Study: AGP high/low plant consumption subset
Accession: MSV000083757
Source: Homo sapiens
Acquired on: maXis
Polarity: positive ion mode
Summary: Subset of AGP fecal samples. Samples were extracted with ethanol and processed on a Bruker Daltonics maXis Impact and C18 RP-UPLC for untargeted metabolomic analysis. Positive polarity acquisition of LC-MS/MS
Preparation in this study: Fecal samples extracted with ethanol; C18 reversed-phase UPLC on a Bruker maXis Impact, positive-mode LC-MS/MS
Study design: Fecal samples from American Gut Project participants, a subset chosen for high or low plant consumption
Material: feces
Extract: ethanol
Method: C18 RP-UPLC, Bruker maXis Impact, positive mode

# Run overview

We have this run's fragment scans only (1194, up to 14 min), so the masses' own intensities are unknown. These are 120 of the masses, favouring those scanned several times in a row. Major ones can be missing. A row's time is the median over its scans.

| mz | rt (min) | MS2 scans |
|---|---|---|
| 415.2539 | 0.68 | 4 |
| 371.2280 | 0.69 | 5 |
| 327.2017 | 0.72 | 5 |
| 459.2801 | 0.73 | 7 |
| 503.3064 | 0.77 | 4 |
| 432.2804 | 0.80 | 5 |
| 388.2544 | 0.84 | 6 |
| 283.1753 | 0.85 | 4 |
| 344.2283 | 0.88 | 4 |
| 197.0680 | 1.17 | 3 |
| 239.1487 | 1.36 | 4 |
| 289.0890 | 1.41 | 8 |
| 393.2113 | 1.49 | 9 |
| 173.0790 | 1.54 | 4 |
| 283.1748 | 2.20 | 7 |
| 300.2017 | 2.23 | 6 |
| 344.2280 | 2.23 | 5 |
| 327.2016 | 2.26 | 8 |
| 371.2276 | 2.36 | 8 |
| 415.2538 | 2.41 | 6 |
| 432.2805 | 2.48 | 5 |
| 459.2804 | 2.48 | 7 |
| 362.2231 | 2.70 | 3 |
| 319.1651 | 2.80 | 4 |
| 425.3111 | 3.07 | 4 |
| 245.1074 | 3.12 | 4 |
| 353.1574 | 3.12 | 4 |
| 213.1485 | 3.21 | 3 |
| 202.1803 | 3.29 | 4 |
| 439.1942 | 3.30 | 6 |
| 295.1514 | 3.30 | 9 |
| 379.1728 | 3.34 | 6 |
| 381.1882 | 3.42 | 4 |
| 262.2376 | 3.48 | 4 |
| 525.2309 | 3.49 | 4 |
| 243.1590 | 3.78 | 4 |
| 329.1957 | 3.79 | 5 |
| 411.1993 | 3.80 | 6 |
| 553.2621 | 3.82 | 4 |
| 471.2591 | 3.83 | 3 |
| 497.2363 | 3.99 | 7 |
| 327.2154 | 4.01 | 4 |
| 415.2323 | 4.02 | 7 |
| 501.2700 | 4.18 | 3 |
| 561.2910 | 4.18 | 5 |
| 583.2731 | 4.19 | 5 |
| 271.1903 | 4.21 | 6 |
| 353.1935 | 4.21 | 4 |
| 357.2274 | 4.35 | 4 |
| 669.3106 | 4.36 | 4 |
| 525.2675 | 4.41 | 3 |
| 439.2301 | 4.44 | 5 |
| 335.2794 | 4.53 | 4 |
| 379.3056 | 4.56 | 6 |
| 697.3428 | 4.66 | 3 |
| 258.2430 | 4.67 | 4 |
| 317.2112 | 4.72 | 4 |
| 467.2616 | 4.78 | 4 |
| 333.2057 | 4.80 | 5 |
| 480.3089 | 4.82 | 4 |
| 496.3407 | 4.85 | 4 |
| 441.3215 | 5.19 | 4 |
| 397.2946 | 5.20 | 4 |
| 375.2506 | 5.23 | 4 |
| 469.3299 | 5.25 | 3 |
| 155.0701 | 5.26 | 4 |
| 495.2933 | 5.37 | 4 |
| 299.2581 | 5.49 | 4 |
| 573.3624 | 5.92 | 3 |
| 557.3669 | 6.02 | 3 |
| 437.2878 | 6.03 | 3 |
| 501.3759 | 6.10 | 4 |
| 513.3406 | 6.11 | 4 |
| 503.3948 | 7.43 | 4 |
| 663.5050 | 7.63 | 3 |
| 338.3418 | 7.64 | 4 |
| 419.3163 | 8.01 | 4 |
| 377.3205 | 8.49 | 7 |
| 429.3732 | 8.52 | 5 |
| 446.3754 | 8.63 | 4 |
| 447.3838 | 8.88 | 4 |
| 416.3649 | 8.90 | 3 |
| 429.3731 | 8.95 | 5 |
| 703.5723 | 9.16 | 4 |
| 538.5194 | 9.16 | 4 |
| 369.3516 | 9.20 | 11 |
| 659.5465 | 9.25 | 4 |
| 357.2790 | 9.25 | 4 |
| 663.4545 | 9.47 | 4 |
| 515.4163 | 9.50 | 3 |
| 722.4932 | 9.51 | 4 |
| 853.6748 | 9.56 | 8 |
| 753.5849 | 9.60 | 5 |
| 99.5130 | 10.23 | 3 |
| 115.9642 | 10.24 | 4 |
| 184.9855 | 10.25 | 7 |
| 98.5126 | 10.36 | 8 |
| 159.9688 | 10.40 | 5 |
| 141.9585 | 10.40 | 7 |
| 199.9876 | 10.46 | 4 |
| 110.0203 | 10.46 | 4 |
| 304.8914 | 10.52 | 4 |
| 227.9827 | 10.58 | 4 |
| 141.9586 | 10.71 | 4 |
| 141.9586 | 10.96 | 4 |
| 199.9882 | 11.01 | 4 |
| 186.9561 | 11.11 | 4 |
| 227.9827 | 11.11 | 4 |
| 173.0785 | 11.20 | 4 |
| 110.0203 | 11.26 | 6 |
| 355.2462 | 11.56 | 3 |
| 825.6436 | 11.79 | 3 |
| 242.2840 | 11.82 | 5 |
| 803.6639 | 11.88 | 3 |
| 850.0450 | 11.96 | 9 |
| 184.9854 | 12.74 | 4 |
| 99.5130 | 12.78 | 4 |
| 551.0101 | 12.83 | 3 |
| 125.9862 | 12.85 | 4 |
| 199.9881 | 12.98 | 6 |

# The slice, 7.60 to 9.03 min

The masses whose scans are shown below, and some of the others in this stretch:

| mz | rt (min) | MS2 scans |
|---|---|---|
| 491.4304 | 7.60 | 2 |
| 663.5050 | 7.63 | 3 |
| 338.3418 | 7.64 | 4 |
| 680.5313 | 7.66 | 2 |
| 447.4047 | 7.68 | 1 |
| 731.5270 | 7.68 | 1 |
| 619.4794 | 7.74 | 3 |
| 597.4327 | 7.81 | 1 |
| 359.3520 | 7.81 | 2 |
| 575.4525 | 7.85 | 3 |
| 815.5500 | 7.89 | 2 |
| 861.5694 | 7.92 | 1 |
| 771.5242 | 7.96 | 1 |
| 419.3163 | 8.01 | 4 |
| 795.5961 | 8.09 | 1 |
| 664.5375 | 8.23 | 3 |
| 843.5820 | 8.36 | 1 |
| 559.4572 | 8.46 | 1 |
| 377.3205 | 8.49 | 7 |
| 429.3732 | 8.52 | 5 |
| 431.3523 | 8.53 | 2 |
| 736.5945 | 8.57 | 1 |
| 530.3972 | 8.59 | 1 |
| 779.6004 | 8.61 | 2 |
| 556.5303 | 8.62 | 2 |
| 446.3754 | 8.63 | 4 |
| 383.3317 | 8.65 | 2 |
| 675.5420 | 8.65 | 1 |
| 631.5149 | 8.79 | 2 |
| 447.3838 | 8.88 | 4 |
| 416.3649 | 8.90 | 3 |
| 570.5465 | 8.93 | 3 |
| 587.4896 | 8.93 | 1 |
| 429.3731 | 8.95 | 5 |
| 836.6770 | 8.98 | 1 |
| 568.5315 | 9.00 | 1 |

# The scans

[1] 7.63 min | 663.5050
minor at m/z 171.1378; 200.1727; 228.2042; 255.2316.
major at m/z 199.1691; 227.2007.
Composition C36H71O10+; not identified further. Another ion of the same compound would help confirm this. Confidence 0.94.
Annotated peaks: m/z 171.1378 C10H19O2+; m/z 199.1691 C12H23O2+; m/z 227.2007 C14H27O2+; m/z 255.2316 C16H31O2+

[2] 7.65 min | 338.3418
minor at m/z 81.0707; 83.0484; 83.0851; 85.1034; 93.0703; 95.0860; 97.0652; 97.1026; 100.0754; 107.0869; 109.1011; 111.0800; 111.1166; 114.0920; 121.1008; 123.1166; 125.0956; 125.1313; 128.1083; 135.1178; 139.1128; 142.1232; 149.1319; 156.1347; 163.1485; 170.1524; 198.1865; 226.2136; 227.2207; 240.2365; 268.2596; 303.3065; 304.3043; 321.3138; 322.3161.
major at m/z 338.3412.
A weak lead: FA 22:1 amide, C22H43NO, [M+H]+. Confidence 0.54.
Annotated peaks: m/z 81.0707 C6H9+; m/z 83.0484 C5H7O+; m/z 83.0851 C6H11+; m/z 93.0703 C7H9+; m/z 95.0860 C7H11+; m/z 97.0652 C6H9O+; m/z 100.0754 C5H10NO+; m/z 109.1011 C8H13+; m/z 111.0800 C7H11O+; m/z 111.1166 C8H15+; m/z 114.0920 C6H12NO+; m/z 121.1008 C9H13+; m/z 123.1166 C9H15+; m/z 125.0956 C8H13O+; m/z 135.1178 C10H15+; m/z 139.1128 C9H15O+; m/z 142.1232 C8H16NO+; m/z 149.1319 C11H17+; m/z 163.1485 C12H19+; m/z 198.1865 C12H24NO+; m/z 303.3065 C22H39+ loss of H2O + NH3; m/z 338.3412 precursor

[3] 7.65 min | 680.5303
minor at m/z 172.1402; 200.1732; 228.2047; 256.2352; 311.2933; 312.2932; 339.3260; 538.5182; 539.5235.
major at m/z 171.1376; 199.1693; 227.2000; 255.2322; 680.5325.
[M+NH4]+ of C36H70O10; a weak lead is CCCCCCCCCCCC(=O)OCCOCCOCCOCCOCCOCCOCCOC(=O)CCCCCCCCC or something close to it. Confidence 0.53.
Possible structures for C36H70O10 [M+NH4]+ (probability): CCCCCCCCCCCC(=O)OCCOCCOCCOCCOCCOCCOCCOC(=O)CCCCCCCCC (0.46); CCCCCCCCCCCCCC(=O)OCCOCCOCCOCCOCCOCCOCCOC(=O)CCCCCCC (in silico) (0.06); something else (0.48)
Annotated peaks: m/z 171.1376 C10H19O2+; m/z 199.1693 C12H23O2+; m/z 227.2000 C14H27O2+; m/z 255.2322 C16H31O2+; m/z 339.3260 C22H43O2+; m/z 538.5182 C34H68NO3+; m/z 680.5325 precursor

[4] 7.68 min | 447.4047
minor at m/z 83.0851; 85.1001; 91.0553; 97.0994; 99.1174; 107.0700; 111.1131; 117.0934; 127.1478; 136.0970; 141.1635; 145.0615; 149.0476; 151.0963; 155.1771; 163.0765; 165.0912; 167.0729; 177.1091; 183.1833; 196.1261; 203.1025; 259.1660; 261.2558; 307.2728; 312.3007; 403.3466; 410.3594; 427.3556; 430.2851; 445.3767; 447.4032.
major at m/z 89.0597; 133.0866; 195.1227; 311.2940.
[M+H]+ of C26H54O5; a weak lead is 2-[2-[2-(2-octadecoxyethoxy)ethoxy]ethoxy]ethanol, CCCCCCCCCCCCCCCCCCOCCOCCOCCOCCO or something close to it. Confidence 0.64.
Annotated peaks: m/z 83.0851 C6H11+; m/z 91.0553 C7H7+; m/z 99.1174 C7H15+; m/z 107.0700 C4H11O3+; m/z 127.1478 C9H19+; m/z 141.1635 C10H21+; m/z 151.0963 C6H15O4+; m/z 195.1227 C8H19O5+; m/z 447.4032 precursor

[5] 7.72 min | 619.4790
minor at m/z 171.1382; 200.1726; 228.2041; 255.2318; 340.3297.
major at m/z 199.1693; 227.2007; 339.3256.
Likely CCCCCCCCCCCC(=O)OCCOCCOCCOCCOCCOCCOC(=O)CCCCCCCCC or a close isomer (C34H66O9, [M+H]+). Confidence 0.77.
Annotated peaks: m/z 171.1382 C10H19O2+; m/z 199.1693 C12H23O2+; m/z 227.2007 C14H27O2+; m/z 255.2318 C16H31O2+; m/z 339.3256 C22H43O2+

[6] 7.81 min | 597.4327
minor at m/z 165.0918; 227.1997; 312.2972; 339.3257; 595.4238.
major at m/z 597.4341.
Best ion formula, uncertain: C32H62NaO8+. Another ion of the same compound would help confirm this.

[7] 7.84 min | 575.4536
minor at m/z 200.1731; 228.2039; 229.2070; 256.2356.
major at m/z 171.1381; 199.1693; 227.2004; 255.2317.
Likely CCCCCCCCCCCC(=O)OCCOCCOCCOCCOCCOC(=O)CCCCCCCCC or a close isomer (C32H62O8, [M+H]+). Confidence 0.71.
Annotated peaks: m/z 171.1381 C10H19O2+; m/z 199.1693 C12H23O2+; m/z 227.2004 C14H27O2+; m/z 255.2317 C16H31O2+

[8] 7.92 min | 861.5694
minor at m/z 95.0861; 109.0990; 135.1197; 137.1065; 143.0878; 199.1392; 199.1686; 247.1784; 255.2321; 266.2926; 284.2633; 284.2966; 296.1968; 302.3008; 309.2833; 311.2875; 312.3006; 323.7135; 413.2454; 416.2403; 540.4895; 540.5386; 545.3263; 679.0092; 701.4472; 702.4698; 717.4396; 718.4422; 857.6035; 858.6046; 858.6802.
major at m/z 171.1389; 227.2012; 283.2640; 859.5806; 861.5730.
Fragments with one fitting formula: 171.1389 C10H19O2+, 95.0861 C7H11+.

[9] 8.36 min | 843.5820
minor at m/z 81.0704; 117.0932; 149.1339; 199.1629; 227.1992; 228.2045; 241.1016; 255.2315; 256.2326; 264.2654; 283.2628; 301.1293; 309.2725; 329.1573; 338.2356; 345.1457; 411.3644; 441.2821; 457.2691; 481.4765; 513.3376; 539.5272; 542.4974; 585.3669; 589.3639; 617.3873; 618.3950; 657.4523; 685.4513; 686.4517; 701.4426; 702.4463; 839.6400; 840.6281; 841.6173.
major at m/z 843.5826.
Fragments with one fitting formula: 81.0704 C6H9+.

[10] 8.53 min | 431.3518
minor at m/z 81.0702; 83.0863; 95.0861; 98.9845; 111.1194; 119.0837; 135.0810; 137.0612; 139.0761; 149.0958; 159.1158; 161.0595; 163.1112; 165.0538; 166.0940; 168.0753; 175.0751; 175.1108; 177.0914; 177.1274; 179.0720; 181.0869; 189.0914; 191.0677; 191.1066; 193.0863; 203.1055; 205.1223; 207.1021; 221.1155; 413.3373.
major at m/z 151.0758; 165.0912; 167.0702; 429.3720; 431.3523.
Fragments with one fitting formula: 151.0758 C9H11O2+, 139.0761 C8H11O2+, 135.0810 C9H11O+, 95.0861 C7H11+, 83.0863 C6H11+, 81.0702 C6H9+.

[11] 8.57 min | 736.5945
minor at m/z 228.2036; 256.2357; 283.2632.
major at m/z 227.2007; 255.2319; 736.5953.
Candidate ion formulas, none certain: C40H82NO10+ 0.62. Under C40H82NO10+: peaks explained: 255.2319 C16H31O2+, 227.2007 C14H27O2+.

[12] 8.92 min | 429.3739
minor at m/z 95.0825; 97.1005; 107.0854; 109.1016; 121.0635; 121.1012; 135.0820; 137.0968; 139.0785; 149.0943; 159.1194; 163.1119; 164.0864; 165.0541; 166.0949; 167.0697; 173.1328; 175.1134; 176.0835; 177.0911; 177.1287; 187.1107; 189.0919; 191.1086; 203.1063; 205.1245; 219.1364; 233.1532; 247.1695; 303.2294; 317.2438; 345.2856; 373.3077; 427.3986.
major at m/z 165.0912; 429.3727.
Composition C29H49O2+; not identified further. This scan alone may not settle the call. Confidence 0.97.
Annotated peaks: m/z 97.1005 C7H13+; m/z 109.1016 C8H13+; m/z 121.1012 C9H13+; m/z 137.0968 C9H13O+; m/z 163.1119 C11H15O+; m/z 165.0912 C10H13O2+; m/z 173.1328 C13H17+; m/z 177.0911 C11H13O2+; m/z 189.0919 C12H13O2+; m/z 203.1063 C13H15O2+; m/z 233.1532 C15H21O2+; m/z 247.1695 C16H23O2+; m/z 429.3727 precursor

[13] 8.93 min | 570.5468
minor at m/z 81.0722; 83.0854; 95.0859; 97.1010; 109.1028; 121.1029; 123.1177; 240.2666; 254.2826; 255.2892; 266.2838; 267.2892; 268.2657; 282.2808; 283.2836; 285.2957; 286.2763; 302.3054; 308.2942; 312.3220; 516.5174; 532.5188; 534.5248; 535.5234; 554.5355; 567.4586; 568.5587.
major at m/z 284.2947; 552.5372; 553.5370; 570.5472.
A weak lead: Cer 35:0;O3, C35H71NO4, [M+H]+. Confidence 0.52.
Annotated peaks: m/z 95.0859 C7H11+; m/z 266.2838 C18H36N+; m/z 282.2808 C18H36NO+; m/z 284.2947 C18H38NO+; m/z 302.3054 C18H40NO2+; m/z 534.5248 C35H68NO2+ loss of 2 H2O; m/z 552.5372 C35H70NO3+ loss of H2O; m/z 570.5472 precursor

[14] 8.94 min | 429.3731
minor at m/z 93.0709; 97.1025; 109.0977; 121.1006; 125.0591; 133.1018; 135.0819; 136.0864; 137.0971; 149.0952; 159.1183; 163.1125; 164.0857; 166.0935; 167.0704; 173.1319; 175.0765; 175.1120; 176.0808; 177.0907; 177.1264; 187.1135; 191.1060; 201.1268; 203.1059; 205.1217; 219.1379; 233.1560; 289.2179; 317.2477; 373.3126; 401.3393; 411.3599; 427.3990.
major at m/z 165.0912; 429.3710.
Composition C29H49O2+; not identified further. This scan alone may not settle the call. Confidence 0.97.
Annotated peaks: m/z 93.0709 C7H9+; m/z 133.1018 C10H13+; m/z 137.0971 C9H13O+; m/z 163.1125 C11H15O+; m/z 165.0912 C10H13O2+; m/z 175.0765 C11H11O2+; m/z 175.1120 C12H15O+; m/z 177.0907 C11H13O2+; m/z 191.1060 C12H15O2+; m/z 201.1268 C14H17O+; m/z 205.1217 C13H17O2+; m/z 219.1379 C14H19O2+; m/z 289.2179 C19H29O2+; m/z 317.2477 C21H33O2+; m/z 429.3710 precursor

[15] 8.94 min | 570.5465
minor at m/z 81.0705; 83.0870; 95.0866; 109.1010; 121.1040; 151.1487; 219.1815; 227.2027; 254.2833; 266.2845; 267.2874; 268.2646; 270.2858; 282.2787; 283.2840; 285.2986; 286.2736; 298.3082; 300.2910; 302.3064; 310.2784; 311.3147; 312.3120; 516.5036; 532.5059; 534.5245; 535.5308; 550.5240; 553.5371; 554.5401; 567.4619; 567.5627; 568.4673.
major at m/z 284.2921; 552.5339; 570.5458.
A weak lead: Cer 35:0;O3, C35H71NO4, [M+H]+. Confidence 0.51.
Annotated peaks: m/z 81.0705 C6H9+; m/z 95.0866 C7H11+; m/z 109.1010 C8H13+; m/z 266.2845 C18H36N+; m/z 268.2646 C17H34NO+; m/z 282.2787 C18H36NO+; m/z 286.2736 C17H36NO2+; m/z 300.2910 C18H38NO2+; m/z 302.3064 C18H40NO2+; m/z 534.5245 C35H68NO2+ loss of 2 H2O; m/z 552.5339 C35H70NO3+ loss of H2O; m/z 570.5458 precursor

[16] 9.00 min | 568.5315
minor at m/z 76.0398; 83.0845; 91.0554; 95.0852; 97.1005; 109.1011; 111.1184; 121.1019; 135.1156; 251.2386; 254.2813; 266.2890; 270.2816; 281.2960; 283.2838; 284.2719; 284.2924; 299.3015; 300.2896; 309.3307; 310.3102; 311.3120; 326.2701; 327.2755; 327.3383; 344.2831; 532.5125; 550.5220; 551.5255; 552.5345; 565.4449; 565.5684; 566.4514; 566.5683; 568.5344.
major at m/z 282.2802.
Ion C35H70NO4+, likely [M+H]+ of C35H69NO4; structure open. Confidence 0.87.
Annotated peaks: m/z 76.0398 C2H6NO2+; m/z 95.0852 C7H11+; m/z 121.1019 C9H13+; m/z 282.2802 C18H36NO+; m/z 300.2896 C18H38NO2+; m/z 310.3102 C20H40NO+; m/z 326.2701 C19H36NO3+; m/z 550.5220 C35H68NO3+ loss of H2O; m/z 568.5344 precursor

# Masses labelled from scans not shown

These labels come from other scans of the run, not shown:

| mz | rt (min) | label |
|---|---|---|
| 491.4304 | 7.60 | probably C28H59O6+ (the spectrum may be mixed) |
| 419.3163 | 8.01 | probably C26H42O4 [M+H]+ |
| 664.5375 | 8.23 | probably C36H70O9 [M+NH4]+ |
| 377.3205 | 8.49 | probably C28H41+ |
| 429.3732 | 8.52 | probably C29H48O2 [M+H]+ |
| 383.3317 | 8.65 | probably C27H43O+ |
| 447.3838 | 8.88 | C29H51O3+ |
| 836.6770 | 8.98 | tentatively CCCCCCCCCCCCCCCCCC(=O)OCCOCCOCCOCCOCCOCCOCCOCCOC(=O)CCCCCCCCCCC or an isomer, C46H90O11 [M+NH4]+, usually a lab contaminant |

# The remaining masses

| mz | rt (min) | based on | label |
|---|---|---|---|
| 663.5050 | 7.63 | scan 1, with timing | probably [M+H]+ of the molecule that gives 680.5313 (C36H70O10), usually a lab contaminant |
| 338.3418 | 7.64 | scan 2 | tentatively FA 22:1 amide, C22H43NO [M+H]+, usually a lab contaminant |
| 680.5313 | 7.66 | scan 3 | tentatively CCCCCCCCCCCC(=O)OCCOCCOCCOCCOCCOCCOCCOC(=O)CCCCCCCCC or an isomer, C36H70O10 [M+NH4]+, usually a lab contaminant |
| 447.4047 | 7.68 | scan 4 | tentatively 2-[2-[2-(2-octadecoxyethoxy)ethoxy]ethoxy]ethanol or an isomer, C26H54O5 [M+H]+, usually a lab contaminant |
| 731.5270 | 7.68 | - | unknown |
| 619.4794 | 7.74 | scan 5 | likely CCCCCCCCCCCC(=O)OCCOCCOCCOCCOCCOCCOC(=O)CCCCCCCCC or an isomer, C34H66O9 [M+H]+, usually a lab contaminant |
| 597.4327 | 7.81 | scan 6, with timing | probably [M+Na]+ of the molecule that gives 575.4525 (C32H62O8), usually a lab contaminant |
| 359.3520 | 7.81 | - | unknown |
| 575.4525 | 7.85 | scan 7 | likely CCCCCCCCCCCC(=O)OCCOCCOCCOCCOCCOC(=O)CCCCCCCCC or an isomer, C32H62O8 [M+H]+, usually a lab contaminant |
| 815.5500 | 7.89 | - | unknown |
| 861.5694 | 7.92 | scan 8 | unknown |
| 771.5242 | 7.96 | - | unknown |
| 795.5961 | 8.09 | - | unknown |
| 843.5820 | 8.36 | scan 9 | unknown |
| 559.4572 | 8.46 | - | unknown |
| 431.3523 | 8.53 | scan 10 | unknown |
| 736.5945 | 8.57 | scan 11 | unknown |
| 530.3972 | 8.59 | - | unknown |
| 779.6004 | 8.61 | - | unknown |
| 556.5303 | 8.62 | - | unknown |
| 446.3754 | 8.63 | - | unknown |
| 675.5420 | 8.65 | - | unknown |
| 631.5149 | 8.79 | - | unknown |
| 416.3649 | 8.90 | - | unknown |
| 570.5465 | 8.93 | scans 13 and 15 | tentatively Cer 35:0;O3, C35H71NO4 [M+H]+ |
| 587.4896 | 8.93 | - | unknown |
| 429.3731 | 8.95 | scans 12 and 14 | probably C29H49O2+ |
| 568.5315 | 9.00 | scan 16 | probably C35H69NO4 [M+H]+ |

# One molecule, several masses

- At 7.66 min, 2 masses probably come from one molecule, tentatively CCCCCCCCCCCC(=O)OCCOCCOCCOCCOCCOCCOCCOC(=O)CCCCCCCCC or an isomer (C36H70O10), usually a lab contaminant: 680.5313 [M+NH4]+ and 663.5050 [M+H]+.
- At 7.85 min, 2 masses probably come from one molecule, likely CCCCCCCCCCCC(=O)OCCOCCOCCOCCOCCOC(=O)CCCCCCCCC or an isomer (C32H62O8), usually a lab contaminant: 575.4525 [M+H]+ and 597.4327 [M+Na]+.